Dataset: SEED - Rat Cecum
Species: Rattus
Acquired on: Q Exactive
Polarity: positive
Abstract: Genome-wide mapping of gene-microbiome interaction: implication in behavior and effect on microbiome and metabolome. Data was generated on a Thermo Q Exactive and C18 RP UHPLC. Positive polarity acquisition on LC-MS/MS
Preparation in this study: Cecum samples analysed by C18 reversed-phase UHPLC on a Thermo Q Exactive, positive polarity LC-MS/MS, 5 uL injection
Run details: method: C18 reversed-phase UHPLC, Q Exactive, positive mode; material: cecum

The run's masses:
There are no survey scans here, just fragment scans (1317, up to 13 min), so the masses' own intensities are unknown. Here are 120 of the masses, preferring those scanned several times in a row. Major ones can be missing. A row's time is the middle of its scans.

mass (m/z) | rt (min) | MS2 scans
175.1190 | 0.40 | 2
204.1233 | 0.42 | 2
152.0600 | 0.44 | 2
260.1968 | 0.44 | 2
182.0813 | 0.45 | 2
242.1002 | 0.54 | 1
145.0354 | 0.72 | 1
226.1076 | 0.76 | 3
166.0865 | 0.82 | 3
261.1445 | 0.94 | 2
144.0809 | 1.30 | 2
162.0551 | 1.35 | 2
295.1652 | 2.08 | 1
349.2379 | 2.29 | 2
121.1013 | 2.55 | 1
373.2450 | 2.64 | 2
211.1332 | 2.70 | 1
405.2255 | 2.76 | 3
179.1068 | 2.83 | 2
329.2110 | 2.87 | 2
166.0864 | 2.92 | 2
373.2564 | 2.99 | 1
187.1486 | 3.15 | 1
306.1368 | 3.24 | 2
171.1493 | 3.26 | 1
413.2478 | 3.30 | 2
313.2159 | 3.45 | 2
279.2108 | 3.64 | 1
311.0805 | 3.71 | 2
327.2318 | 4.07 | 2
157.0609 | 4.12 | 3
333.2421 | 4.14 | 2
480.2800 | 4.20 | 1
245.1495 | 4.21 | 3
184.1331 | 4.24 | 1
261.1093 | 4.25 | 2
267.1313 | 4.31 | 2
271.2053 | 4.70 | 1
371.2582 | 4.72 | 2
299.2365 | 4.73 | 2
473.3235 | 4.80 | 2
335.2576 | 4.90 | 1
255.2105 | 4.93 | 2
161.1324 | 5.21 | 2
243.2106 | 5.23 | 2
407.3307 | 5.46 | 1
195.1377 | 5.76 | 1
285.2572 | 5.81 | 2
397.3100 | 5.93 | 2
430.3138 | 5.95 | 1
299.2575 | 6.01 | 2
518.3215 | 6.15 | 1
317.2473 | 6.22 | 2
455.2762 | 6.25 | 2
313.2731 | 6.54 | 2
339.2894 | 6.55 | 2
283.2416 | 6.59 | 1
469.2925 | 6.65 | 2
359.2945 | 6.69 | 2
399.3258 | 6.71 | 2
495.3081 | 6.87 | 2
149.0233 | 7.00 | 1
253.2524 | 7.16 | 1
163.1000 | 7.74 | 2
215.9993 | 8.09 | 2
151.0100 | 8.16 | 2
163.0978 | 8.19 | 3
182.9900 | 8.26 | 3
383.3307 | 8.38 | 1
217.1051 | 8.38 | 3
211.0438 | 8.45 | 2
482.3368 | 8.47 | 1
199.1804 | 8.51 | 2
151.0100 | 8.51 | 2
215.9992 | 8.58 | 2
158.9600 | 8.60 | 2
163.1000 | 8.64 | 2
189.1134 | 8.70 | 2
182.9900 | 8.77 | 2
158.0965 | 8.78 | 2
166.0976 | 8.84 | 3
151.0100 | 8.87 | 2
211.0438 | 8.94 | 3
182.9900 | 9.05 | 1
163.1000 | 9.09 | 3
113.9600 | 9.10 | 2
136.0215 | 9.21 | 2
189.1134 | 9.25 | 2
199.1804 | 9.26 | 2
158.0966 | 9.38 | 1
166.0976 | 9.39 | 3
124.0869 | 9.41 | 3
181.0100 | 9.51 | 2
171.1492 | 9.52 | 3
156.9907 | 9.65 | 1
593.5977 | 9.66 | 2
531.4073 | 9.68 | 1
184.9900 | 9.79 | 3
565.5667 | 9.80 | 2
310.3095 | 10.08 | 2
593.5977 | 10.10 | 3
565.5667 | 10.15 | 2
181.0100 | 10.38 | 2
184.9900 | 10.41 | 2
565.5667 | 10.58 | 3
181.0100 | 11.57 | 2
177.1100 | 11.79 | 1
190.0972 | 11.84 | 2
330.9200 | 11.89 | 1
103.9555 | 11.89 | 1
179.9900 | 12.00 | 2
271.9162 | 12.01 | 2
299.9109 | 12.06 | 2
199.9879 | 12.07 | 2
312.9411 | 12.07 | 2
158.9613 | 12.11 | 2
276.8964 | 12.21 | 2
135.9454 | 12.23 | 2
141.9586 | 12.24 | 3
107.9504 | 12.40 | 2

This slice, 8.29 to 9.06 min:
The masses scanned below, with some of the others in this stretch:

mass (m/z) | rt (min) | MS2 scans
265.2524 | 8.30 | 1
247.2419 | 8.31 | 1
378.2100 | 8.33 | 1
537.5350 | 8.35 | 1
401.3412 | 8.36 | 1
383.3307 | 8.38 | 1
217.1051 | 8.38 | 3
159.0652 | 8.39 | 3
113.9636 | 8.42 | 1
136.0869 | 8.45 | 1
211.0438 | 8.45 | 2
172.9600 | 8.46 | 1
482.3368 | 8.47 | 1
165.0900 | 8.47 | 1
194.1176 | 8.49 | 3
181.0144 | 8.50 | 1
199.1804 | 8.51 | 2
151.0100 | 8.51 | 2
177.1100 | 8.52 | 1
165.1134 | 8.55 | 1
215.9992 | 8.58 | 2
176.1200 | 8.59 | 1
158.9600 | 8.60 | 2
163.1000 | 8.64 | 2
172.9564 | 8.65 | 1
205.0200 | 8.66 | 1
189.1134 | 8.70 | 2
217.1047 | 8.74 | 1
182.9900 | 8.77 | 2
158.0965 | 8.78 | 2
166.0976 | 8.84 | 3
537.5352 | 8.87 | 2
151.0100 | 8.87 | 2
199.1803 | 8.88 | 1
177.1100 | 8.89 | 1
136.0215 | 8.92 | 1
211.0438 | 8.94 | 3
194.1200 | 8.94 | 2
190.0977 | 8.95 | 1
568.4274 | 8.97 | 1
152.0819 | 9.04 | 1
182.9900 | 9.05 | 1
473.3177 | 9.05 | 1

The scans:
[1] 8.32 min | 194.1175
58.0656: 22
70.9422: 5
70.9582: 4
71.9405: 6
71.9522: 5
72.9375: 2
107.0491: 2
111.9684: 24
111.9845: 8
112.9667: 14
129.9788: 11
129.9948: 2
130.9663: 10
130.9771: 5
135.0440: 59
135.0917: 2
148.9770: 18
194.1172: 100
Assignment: Ion C11H16NO2+, likely [M]+ of C11H16NO2; structure open.

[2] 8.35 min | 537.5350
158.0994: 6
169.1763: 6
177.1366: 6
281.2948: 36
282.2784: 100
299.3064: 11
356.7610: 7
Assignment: [M+H]+ of C34H68N2O2; probably N-[2-(hexadecanoylamino)ethyl]hexadecanamide, CCCCCCCCCCCCCCCC(=O)NCCNC(=O)CCCCCCCCCCCCCCC or a near isomer. Likely class: Fatty Acyls.
Annotated peaks: 299.3064 = C18H39N2O+; 282.2784 = C18H36NO+; 281.2948 = C18H37N2+

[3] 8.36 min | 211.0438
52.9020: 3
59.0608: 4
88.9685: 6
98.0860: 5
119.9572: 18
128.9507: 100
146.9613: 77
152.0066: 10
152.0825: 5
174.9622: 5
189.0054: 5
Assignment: Reads as inorganic or metal-containing ion.

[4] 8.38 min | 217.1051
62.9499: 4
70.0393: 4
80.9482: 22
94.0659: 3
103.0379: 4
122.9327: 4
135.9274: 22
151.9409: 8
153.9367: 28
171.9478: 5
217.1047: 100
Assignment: Reads as inorganic or metal-containing ion.

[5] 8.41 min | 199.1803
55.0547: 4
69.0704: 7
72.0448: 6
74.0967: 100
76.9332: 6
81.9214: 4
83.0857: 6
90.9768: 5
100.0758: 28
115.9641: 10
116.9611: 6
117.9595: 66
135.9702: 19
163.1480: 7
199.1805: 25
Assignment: Ion C11H23N2O+, likely [M+H]+ of C11H22N2O; structure open. Likely class: Organic carbonic acids and derivatives.
Possible structures for C11H22N2O [M+H]+ (probability): 3-cyclohexyl-1,1-diethylurea, CCN(CC)C(=O)NC1CCCCC1 (49%); none of these (51%)
Annotated peaks: 199.1805 = precursor; 100.0758 = C5H10NO+ (loss of C6H13N); 83.0857 = C6H11+; 74.0967 = C4H12N+; 72.0448 = C3H6NO+; 69.0704 = C5H9+; 55.0547 = C4H7+

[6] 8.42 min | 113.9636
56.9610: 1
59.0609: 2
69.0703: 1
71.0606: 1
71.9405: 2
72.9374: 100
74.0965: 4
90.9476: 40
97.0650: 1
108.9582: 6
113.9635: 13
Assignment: Likely iron adduct ion: FeC2H4NO+.

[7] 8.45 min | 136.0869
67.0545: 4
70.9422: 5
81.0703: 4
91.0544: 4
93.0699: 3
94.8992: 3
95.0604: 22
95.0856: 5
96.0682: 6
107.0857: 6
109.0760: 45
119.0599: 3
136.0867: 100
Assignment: The ion is C7H10N3+.
Annotated peaks: 136.0867 = precursor; 119.0599 = C7H7N2+ (loss of NH3); 109.0760 = C6H9N2+ (loss of HCN); 95.0604 = C5H7N2+ (loss of C2H3N); 81.0703 = C6H9+ (loss of CHN3); 67.0545 = C5H7+ (loss of C2H3N3)

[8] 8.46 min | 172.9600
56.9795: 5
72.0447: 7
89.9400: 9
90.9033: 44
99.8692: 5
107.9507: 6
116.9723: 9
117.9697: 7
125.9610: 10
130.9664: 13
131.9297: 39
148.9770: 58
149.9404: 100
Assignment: Reads as inorganic or metal-containing ion.

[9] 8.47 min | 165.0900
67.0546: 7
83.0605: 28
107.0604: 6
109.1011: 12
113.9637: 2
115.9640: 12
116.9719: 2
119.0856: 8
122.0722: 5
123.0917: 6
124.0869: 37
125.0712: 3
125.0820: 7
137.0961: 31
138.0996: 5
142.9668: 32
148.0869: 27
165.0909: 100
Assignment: Ion C10H13O2+, likely [M+H]+ of C10H12O2; structure open.

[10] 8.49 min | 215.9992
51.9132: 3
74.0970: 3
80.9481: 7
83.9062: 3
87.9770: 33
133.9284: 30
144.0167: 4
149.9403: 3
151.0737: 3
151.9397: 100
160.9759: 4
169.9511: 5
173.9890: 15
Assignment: Reads as inorganic or metal-containing ion.

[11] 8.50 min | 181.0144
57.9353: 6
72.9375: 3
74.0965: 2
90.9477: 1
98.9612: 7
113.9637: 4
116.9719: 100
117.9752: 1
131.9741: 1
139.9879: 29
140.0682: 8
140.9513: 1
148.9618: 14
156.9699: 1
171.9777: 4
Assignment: Reads as inorganic or metal-containing ion.

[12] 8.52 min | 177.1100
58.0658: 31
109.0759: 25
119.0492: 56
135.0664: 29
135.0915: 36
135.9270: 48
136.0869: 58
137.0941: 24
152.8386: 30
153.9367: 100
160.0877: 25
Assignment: Low-mass fragments fit 109.0759 C6H9N2+.

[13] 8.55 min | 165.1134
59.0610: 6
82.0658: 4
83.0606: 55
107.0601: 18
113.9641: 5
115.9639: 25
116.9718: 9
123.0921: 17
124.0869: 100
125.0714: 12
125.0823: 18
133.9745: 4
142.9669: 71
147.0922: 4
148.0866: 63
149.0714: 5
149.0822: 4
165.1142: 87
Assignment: Ion formula probably C8H13N4+.
Annotated peaks: 165.1142 = precursor; 148.0866 = C8H10N3+ (loss of NH3); 125.0823 = C5H9N4+ (loss of C3H4); 124.0869 = C6H10N3+ (loss of C2H3N); 123.0921 = C7H11N2+ (loss of CH2N2); 107.0601 = C6H7N2+ (loss of C2H6N2); 83.0606 = C4H7N2+ (loss of C4H6N2); 59.0610 = C2H7N2+

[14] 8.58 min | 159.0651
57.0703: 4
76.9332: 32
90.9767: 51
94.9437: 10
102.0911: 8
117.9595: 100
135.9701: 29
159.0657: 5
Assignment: Reads as inorganic or metal-containing ion.

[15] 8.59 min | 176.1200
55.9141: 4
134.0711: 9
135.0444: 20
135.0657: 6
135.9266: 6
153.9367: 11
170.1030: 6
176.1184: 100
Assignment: Low-mass fragments fit 134.0711 C7H8N3+.

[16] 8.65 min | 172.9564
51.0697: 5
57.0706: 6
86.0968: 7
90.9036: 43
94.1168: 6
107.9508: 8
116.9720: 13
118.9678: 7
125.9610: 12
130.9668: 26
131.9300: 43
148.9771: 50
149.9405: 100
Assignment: Reads as inorganic or metal-containing ion.

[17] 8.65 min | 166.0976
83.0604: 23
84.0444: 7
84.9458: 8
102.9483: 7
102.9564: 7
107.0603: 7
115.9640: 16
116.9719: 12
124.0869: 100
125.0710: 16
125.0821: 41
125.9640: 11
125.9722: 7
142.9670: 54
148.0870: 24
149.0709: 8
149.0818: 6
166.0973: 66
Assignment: Ion C8H12N3O+, likely [M+H]+ of C8H11N3O; structure open.
Annotated peaks: 166.0973 = precursor; 149.0709 = C8H9N2O+ (loss of NH3); 148.0870 = C8H10N3+ (loss of H2O); 125.0710 = C6H9N2O+ (loss of C2H3N); 124.0869 = C6H10N3+ (loss of C2H2O); 107.0603 = C6H7N2+ (loss of C2H5NO); 84.0444 = C4H6NO+ (loss of C4H6N2); 83.0604 = C4H7N2+ (loss of C4H5NO)

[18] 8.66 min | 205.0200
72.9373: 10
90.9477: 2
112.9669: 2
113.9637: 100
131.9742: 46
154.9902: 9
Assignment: Reads as inorganic or metal-containing ion.

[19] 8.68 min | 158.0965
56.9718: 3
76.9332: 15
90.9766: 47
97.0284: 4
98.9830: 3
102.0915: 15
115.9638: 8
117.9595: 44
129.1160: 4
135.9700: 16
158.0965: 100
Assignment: Reads as inorganic or metal-containing ion. A better scan would help confirm this.

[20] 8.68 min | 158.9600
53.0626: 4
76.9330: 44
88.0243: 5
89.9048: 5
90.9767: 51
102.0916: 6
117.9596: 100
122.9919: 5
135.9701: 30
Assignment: Reads as inorganic or metal-containing ion.

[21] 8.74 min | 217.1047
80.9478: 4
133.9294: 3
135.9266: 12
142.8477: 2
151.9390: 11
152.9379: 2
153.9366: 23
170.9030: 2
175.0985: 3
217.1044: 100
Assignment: Reads as inorganic or metal-containing ion.

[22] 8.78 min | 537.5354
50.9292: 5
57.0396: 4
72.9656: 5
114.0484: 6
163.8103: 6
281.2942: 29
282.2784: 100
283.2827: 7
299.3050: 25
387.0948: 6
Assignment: Tentatively N-[2-(hexadecanoylamino)ethyl]hexadecanamide, CCCCCCCCCCCCCCCC(=O)NCCNC(=O)CCCCCCCCCCCCCCC or a related isomer (C34H68N2O2, [M+H]+). Likely class: Fatty Acyls.
Annotated peaks: 299.3050 = C18H39N2O+; 282.2784 = C18H36NO+; 281.2942 = C18H37N2+

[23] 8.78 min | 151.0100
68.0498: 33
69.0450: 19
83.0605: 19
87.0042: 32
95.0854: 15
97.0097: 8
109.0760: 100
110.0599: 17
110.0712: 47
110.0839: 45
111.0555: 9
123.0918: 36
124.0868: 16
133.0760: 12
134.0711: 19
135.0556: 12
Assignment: Unassigned.

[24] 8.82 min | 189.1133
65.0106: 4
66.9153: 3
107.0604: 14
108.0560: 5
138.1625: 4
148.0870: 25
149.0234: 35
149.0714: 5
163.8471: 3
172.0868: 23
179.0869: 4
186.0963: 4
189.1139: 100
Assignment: The ion is C10H13N4+.
Annotated peaks: 189.1139 = precursor; 172.0868 = C10H10N3+ (loss of NH3); 148.0870 = C8H10N3+ (loss of C2H3N); 108.0560 = C5H6N3+ (loss of C5H7N); 107.0604 = C6H7N2+ (loss of C4H6N2)

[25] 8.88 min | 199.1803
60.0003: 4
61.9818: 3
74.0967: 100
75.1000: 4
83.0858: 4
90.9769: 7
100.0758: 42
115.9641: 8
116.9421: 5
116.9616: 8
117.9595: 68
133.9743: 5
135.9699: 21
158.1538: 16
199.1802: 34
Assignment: Ion C11H23N2O+, likely [M+H]+ of C11H22N2O; structure open. Likely class: Organic carbonic acids and derivatives.
Possible structures for C11H22N2O [M+H]+ (probability): 3-cyclohexyl-1,1-diethylurea, CCN(CC)C(=O)NC1CCCCC1 (49%); none of these (51%)
Annotated peaks: 199.1802 = precursor; 158.1538 = C9H20NO+ (loss of C2H3N); 100.0758 = C5H10NO+ (loss of C6H13N); 83.0858 = C6H11+; 74.0967 = C4H12N+

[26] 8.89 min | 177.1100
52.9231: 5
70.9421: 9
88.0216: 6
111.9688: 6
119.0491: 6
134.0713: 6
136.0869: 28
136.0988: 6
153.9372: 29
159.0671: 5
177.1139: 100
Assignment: Unassigned.

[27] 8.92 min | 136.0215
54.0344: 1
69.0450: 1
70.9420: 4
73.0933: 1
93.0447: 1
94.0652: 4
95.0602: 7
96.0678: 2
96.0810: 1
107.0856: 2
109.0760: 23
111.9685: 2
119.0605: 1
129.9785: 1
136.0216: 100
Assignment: Ion formula probably C7H6NS+.

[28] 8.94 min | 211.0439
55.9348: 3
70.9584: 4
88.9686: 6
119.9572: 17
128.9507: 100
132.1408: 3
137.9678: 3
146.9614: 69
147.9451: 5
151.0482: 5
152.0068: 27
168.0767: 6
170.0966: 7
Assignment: Reads as inorganic or metal-containing ion.

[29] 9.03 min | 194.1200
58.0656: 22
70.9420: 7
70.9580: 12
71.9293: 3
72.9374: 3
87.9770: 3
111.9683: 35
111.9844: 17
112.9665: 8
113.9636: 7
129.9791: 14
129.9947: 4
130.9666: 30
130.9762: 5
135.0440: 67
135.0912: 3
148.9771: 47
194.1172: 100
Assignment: Ion C11H16NO2+, likely [M+H]+ of C11H15NO2; structure open.

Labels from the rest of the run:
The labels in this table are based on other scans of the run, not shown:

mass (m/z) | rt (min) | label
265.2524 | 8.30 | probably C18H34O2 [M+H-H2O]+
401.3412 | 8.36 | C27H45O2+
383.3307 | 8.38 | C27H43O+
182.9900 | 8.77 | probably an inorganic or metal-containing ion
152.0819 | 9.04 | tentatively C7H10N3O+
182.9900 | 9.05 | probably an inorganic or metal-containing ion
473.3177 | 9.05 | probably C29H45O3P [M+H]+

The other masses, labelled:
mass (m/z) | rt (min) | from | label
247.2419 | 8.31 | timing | probably [M+H-2H2O]+ of the molecule that gives 265.2524 (C18H34O2)
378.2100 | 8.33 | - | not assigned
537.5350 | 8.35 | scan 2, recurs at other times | likely N-[2-(hexadecanoylamino)ethyl]hexadecanamide or an isomer, C34H68N2O2 [M+H]+, usually a lab contaminant (perhaps background, or a peak's tail)
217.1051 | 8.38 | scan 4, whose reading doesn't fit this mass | not assigned
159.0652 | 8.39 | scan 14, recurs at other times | probably an inorganic or metal-containing ion (perhaps background, or a peak's tail)
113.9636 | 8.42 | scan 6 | probably an iron adduct ion
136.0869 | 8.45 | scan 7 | C7H10N3+
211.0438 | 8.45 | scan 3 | probably an inorganic or metal-containing ion
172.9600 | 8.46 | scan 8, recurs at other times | probably an inorganic or metal-containing ion (perhaps background, or a peak's tail)
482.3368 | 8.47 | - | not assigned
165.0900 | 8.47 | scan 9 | probably C10H12O2 [M+H]+
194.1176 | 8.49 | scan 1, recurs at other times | probably C11H16NO2 [M]+ (perhaps background, or a peak's tail)
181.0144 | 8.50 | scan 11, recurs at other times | probably an inorganic or metal-containing ion (perhaps background, or a peak's tail)
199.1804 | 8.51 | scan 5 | probably C11H22N2O [M+H]+
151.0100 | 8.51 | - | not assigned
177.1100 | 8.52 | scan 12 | not assigned
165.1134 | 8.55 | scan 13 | tentatively C8H13N4+
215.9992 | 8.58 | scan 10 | probably an inorganic or metal-containing ion
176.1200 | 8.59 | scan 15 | not assigned
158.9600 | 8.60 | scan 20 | probably an inorganic or metal-containing ion
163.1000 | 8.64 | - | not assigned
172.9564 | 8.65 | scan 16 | probably an inorganic or metal-containing ion
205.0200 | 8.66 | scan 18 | probably an inorganic or metal-containing ion
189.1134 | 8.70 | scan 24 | C10H13N4+
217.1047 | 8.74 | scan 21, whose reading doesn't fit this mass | not assigned
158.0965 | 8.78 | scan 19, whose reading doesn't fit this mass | not assigned
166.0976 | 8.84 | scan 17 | probably C8H11N3O [M+H]+
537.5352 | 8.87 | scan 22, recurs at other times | tentatively N-[2-(hexadecanoylamino)ethyl]hexadecanamide or an isomer, C34H68N2O2 [M+H]+, usually a lab contaminant (perhaps background, or a peak's tail)
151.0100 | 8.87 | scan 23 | not assigned
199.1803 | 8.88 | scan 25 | probably C11H22N2O [M+H]+
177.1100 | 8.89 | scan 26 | not assigned
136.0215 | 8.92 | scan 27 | tentatively C7H6NS+
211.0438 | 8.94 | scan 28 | probably an inorganic or metal-containing ion
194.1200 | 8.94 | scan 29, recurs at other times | probably C11H15NO2 [M+H]+ (perhaps background, or a peak's tail)
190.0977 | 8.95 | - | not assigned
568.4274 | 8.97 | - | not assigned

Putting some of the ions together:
- At 8.30 min, 2 masses probably come from one molecule, C18H34O2: 265.2524 [M+H-H2O]+ and 247.2419 [M+H-2H2O]+.